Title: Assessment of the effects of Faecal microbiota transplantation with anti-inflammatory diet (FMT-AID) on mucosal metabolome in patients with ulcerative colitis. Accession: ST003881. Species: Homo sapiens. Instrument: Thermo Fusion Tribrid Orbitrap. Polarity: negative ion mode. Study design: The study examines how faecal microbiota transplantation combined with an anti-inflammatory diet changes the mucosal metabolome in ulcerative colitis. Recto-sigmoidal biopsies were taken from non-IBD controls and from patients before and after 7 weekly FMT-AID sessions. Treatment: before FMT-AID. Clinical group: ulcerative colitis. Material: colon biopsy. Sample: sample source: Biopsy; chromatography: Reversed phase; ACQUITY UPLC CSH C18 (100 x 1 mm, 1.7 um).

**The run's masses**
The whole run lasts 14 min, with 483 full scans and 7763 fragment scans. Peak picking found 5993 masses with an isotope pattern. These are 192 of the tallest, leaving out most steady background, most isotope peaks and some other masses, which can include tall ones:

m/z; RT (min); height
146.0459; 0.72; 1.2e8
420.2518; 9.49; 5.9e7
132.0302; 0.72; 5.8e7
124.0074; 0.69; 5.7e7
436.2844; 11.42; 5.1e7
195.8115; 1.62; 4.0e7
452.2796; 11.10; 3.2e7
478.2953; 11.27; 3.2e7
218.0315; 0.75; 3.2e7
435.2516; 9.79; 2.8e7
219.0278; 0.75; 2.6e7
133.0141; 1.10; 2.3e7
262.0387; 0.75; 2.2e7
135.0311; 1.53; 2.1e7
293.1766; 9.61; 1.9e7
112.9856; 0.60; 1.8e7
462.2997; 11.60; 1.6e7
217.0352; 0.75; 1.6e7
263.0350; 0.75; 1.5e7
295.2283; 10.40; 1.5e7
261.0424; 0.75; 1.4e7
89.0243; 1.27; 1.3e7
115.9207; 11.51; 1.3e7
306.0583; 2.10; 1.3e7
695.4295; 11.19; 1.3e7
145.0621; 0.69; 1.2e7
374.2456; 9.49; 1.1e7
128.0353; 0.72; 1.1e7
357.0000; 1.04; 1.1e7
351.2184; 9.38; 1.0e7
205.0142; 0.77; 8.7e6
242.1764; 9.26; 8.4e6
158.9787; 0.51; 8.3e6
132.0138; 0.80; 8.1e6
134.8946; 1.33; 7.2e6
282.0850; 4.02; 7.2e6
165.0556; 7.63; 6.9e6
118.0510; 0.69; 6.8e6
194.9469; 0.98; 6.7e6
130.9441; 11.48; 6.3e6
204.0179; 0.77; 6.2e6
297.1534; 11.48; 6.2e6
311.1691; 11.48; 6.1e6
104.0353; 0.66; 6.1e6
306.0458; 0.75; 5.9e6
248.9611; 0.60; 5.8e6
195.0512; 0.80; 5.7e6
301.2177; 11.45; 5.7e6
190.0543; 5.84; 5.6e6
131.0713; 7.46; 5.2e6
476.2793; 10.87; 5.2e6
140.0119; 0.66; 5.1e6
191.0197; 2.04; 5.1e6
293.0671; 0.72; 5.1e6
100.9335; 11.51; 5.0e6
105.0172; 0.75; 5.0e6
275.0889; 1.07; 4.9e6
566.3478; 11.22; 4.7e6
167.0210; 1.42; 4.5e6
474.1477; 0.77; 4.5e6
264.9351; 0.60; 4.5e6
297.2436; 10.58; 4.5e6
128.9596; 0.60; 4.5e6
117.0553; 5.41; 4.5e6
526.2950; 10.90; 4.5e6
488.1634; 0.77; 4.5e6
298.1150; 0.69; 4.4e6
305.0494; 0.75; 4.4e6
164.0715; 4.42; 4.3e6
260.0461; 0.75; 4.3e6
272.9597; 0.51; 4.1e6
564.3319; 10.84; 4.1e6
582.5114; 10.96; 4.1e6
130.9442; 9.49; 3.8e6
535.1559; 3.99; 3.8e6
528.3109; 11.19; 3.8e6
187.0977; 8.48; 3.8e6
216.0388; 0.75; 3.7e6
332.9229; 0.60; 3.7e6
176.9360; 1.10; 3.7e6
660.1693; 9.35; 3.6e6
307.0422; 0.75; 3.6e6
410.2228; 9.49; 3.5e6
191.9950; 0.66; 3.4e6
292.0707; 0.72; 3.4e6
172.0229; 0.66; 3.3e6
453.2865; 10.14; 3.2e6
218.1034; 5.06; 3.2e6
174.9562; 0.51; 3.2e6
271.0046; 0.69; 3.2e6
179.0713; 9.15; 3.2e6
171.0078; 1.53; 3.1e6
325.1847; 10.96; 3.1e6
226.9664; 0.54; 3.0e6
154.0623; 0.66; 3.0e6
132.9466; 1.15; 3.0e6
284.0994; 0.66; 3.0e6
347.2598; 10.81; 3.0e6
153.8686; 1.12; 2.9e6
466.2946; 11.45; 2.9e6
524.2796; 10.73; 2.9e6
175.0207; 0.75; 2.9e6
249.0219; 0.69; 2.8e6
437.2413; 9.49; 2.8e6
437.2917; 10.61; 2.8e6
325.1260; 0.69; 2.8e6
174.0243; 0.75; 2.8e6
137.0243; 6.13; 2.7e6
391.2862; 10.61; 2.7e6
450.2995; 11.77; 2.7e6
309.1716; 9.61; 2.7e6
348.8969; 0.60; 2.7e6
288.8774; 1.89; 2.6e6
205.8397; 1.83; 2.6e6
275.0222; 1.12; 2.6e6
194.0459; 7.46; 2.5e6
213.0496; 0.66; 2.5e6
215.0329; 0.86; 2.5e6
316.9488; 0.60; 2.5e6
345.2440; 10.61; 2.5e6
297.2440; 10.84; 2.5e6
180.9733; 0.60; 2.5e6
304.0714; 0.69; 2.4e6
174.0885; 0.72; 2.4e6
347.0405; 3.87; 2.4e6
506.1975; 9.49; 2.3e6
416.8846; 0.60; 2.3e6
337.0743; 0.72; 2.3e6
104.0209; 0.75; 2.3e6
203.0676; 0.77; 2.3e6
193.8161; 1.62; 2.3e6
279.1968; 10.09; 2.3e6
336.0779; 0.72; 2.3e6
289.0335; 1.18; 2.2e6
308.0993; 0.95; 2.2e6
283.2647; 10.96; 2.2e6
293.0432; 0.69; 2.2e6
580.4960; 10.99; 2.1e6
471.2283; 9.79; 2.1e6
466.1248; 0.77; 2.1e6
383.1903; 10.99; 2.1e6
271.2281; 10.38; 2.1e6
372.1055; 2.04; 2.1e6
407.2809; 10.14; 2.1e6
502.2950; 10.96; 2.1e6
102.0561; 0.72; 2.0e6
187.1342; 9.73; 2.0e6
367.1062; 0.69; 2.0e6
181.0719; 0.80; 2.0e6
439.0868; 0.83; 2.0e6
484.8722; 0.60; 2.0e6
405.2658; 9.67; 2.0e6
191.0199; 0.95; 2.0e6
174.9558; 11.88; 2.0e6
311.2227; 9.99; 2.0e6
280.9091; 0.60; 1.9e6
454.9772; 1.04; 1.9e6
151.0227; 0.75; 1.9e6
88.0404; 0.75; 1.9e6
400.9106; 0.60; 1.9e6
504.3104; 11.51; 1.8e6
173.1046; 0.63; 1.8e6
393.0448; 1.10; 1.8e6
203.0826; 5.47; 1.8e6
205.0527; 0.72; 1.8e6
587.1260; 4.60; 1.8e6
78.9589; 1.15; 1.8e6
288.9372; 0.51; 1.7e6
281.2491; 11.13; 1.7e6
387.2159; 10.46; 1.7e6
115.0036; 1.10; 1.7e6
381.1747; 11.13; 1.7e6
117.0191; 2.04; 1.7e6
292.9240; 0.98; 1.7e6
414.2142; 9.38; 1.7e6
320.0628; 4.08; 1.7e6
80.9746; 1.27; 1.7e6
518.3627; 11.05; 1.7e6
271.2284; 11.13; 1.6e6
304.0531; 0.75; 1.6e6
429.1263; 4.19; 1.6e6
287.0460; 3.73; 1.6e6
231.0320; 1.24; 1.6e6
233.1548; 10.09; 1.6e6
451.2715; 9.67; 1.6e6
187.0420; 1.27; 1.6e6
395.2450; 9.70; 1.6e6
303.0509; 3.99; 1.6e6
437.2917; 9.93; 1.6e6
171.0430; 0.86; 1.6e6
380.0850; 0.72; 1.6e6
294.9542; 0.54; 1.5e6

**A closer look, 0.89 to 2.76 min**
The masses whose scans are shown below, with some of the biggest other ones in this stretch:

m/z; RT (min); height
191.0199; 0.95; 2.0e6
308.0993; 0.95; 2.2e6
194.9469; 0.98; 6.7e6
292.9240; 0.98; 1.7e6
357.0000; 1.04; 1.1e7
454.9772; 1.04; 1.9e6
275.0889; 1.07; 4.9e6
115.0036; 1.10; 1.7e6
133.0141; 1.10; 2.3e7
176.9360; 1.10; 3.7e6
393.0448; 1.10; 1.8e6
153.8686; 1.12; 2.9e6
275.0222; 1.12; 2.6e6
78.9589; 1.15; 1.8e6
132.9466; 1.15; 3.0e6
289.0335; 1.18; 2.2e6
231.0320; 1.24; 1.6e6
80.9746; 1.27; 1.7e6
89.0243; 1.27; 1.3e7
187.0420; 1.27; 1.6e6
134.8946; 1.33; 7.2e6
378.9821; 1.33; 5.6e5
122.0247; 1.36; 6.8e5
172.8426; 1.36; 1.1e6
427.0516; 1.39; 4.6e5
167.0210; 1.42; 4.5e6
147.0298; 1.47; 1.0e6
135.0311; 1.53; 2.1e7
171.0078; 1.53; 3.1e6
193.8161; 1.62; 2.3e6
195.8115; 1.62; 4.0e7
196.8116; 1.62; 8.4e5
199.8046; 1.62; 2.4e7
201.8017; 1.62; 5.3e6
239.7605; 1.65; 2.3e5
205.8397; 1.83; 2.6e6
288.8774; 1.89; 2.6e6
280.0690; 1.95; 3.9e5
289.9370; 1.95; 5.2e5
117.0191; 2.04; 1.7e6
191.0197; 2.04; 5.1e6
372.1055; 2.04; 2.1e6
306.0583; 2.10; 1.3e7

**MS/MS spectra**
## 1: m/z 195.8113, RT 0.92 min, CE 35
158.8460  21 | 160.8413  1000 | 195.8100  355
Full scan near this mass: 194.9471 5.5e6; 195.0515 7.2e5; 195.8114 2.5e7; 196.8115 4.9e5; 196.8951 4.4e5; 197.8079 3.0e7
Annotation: Likely inorganic or metal-containing ion. Estimated probability 0.80.

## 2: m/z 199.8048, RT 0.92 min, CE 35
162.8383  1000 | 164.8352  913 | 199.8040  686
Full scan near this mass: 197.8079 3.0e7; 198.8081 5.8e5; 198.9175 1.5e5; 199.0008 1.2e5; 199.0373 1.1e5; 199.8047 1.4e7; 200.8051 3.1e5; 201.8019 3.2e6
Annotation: Likely inorganic or metal-containing ion. A better scan would help confirm this. Estimated probability 0.78.

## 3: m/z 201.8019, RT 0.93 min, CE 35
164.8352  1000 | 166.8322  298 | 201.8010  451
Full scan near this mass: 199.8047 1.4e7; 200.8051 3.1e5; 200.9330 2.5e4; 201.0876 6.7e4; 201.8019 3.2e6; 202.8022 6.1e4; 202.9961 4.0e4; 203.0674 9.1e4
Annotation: Likely inorganic or metal-containing ion. A better scan would help confirm this. Estimated probability 0.78.

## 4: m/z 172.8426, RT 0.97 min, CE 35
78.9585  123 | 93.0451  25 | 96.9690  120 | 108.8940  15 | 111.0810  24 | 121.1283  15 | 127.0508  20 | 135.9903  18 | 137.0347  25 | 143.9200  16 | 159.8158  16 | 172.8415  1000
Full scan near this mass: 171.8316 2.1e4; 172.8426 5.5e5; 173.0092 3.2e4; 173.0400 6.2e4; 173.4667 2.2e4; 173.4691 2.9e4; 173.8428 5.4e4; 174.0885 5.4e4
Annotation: Likely inorganic or metal-containing ion. Estimated probability 0.80.

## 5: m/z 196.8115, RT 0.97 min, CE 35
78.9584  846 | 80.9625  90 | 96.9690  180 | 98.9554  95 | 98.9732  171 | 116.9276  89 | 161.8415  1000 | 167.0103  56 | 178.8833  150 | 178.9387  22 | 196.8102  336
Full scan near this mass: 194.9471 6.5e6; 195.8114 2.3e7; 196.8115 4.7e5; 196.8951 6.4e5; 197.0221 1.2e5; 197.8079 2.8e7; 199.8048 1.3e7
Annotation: Likely inorganic or metal-containing ion. Estimated probability 0.80. The spectrum may be mixed.

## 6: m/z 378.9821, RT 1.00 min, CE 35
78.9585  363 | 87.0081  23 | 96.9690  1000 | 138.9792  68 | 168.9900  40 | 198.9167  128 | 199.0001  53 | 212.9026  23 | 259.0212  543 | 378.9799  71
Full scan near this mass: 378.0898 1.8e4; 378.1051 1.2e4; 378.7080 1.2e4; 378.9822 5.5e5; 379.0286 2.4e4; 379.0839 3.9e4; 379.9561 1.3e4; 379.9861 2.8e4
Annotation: Neutral losses: C6H12O6 to 198.9167. C6H14NaO13P2-; most likely C6H16O13P2 as [M+Na-2H]-. No structure assigned. Another ion of the same compound would help confirm this. Estimated probability 0.89.

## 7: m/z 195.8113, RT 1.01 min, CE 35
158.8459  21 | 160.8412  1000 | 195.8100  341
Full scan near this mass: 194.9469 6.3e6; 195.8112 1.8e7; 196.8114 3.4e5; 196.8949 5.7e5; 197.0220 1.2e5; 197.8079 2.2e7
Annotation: Likely inorganic or metal-containing ion. Estimated probability 0.80.

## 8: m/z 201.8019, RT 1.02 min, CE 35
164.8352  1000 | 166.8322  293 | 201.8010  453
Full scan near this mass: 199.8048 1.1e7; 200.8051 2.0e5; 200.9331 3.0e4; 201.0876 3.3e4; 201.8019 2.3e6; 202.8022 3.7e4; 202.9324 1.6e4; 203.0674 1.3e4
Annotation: Likely inorganic or metal-containing ion. A better scan would help confirm this. Estimated probability 0.78.

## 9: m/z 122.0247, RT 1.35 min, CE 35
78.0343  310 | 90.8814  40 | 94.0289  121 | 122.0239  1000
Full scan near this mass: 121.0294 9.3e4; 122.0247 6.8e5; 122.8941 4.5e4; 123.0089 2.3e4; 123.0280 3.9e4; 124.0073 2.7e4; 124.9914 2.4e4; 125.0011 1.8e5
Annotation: Fragment formulas: 94.0289 C5H4NO-, 78.0343 C5H4N-. C6H4NO2-; most likely C6H5NO2 as [M-H]-. No structure assigned. Estimated probability 0.97.
Structure candidates for C6H5NO2 [M-H]-, most likely first: Isonicotinic acid, O=C(O)c1ccncc1, p=0.27 | nicotinic acid, O=C(O)c1cccnc1, p=0.05 | cyano penta-2,4-dienoate, C=CC=CC(=O)OC#N, p=0.04 | other, p=0.64

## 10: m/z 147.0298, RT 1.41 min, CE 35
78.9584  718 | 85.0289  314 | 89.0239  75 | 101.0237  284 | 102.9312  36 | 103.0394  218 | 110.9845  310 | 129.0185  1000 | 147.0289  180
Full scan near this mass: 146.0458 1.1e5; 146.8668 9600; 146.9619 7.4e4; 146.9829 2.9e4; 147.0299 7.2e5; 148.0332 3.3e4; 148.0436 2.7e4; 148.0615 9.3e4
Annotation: Fragments: 129.0185 C5H5O4-, 103.0394 C4H7O3-, 101.0237 C4H5O3-, 89.0239 C3H5O3-, 85.0289 C4H5O2-. Ion formula C5H7O5-; adduct and structure open. Estimated probability 1.00.

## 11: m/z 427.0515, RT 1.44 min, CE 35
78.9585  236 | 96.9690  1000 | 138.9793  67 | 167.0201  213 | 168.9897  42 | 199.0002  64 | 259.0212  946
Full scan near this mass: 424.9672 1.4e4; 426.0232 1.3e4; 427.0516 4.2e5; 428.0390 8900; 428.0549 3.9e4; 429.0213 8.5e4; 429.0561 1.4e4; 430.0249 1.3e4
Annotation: Assigned product ions: 259.0212 C6H12O9P-, 199.0002 C4H8O7P-, 167.0201 C5H3N4O3-, 138.9793 C2H4O5P-, 96.9690 H2O4P-, 78.9585 O3P-. C11H16N4O12P- fits the precursor's mass; [M-H]- of C11H17N4O12P. Structure not assigned.

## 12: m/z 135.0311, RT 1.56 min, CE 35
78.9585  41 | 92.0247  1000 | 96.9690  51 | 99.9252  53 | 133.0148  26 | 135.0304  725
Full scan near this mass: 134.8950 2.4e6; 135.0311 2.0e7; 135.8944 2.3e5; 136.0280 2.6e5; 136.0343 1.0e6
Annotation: Ion formula C5H3N4O-; adduct and structure open. Estimated probability 0.92.

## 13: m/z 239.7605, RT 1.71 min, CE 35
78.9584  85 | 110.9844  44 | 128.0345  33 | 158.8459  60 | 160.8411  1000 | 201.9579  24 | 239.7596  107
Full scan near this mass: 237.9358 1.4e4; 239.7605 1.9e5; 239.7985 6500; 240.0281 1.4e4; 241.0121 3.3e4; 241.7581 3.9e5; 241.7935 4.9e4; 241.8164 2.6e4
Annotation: Likely inorganic or metal-containing ion. Estimated probability 0.80.

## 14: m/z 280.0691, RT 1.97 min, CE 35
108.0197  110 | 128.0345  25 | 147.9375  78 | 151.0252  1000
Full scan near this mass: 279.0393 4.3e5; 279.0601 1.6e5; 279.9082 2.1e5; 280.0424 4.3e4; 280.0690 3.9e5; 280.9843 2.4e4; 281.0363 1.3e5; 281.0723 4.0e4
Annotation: Fragments: 151.0252 C5H3N4O2-, 108.0197 C4H2N3O-. C10H10N5O5-; most likely C10H11N5O5 as [M-H]-. No structure assigned. Estimated probability 0.99.

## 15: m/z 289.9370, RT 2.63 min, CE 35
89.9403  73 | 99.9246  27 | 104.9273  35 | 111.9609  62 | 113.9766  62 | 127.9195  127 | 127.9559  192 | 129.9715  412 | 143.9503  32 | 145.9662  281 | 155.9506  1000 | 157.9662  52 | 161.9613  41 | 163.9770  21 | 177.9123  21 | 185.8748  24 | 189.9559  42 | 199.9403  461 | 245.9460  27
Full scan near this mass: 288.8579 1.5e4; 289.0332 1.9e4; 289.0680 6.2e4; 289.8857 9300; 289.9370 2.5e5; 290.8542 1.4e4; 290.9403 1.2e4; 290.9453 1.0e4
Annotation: Likely inorganic or metal-containing ion. Estimated probability 0.80.

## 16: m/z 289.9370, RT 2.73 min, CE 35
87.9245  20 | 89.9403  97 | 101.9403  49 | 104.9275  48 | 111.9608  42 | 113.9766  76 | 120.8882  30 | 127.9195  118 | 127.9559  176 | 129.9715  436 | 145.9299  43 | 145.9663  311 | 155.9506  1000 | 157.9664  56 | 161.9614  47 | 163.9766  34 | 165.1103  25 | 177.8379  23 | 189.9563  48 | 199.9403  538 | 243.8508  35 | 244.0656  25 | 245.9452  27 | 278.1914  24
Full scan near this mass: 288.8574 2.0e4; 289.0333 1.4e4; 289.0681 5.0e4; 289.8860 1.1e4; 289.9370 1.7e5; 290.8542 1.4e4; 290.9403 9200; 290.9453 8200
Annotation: Likely inorganic or metal-containing ion. Estimated probability 0.80.

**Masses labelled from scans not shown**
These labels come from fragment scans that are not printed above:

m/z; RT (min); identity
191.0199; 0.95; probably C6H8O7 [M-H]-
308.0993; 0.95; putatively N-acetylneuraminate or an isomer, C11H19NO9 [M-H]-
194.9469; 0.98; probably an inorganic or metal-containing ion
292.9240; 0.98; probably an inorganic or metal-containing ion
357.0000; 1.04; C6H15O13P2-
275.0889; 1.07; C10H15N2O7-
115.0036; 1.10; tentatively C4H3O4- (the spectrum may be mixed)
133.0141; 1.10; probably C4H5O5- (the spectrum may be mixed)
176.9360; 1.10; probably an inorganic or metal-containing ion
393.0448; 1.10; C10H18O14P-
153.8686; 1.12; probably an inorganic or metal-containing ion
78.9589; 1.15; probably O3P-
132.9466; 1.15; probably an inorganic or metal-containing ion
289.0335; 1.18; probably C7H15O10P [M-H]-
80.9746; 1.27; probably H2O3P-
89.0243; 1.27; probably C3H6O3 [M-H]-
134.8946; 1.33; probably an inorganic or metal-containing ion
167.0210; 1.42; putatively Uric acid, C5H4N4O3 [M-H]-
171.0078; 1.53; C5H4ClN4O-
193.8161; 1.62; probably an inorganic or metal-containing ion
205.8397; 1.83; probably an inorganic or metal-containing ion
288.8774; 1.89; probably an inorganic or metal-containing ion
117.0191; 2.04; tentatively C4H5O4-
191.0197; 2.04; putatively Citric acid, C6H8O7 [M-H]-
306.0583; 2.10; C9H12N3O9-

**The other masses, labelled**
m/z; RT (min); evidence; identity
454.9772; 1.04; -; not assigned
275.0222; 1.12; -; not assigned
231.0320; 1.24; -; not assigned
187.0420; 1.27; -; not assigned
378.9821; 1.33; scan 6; probably C6H16O13P2 [M+Na-2H]-
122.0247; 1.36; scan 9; probably C6H5NO2 [M-H]-
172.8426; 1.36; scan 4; probably an inorganic or metal-containing ion
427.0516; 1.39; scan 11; probably C11H17N4O12P [M-H]-
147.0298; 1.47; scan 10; C5H7O5-
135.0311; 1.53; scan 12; C5H3N4O-
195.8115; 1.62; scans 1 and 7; probably an inorganic or metal-containing ion
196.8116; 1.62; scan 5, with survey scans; probably an isotope peak of 195.8115
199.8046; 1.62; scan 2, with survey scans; probably an isotope peak of 197.8078
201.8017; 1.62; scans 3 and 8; probably an inorganic or metal-containing ion
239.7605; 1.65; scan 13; probably an inorganic or metal-containing ion
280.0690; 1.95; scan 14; probably C10H11N5O5 [M-H]-
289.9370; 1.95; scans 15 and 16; probably an inorganic or metal-containing ion
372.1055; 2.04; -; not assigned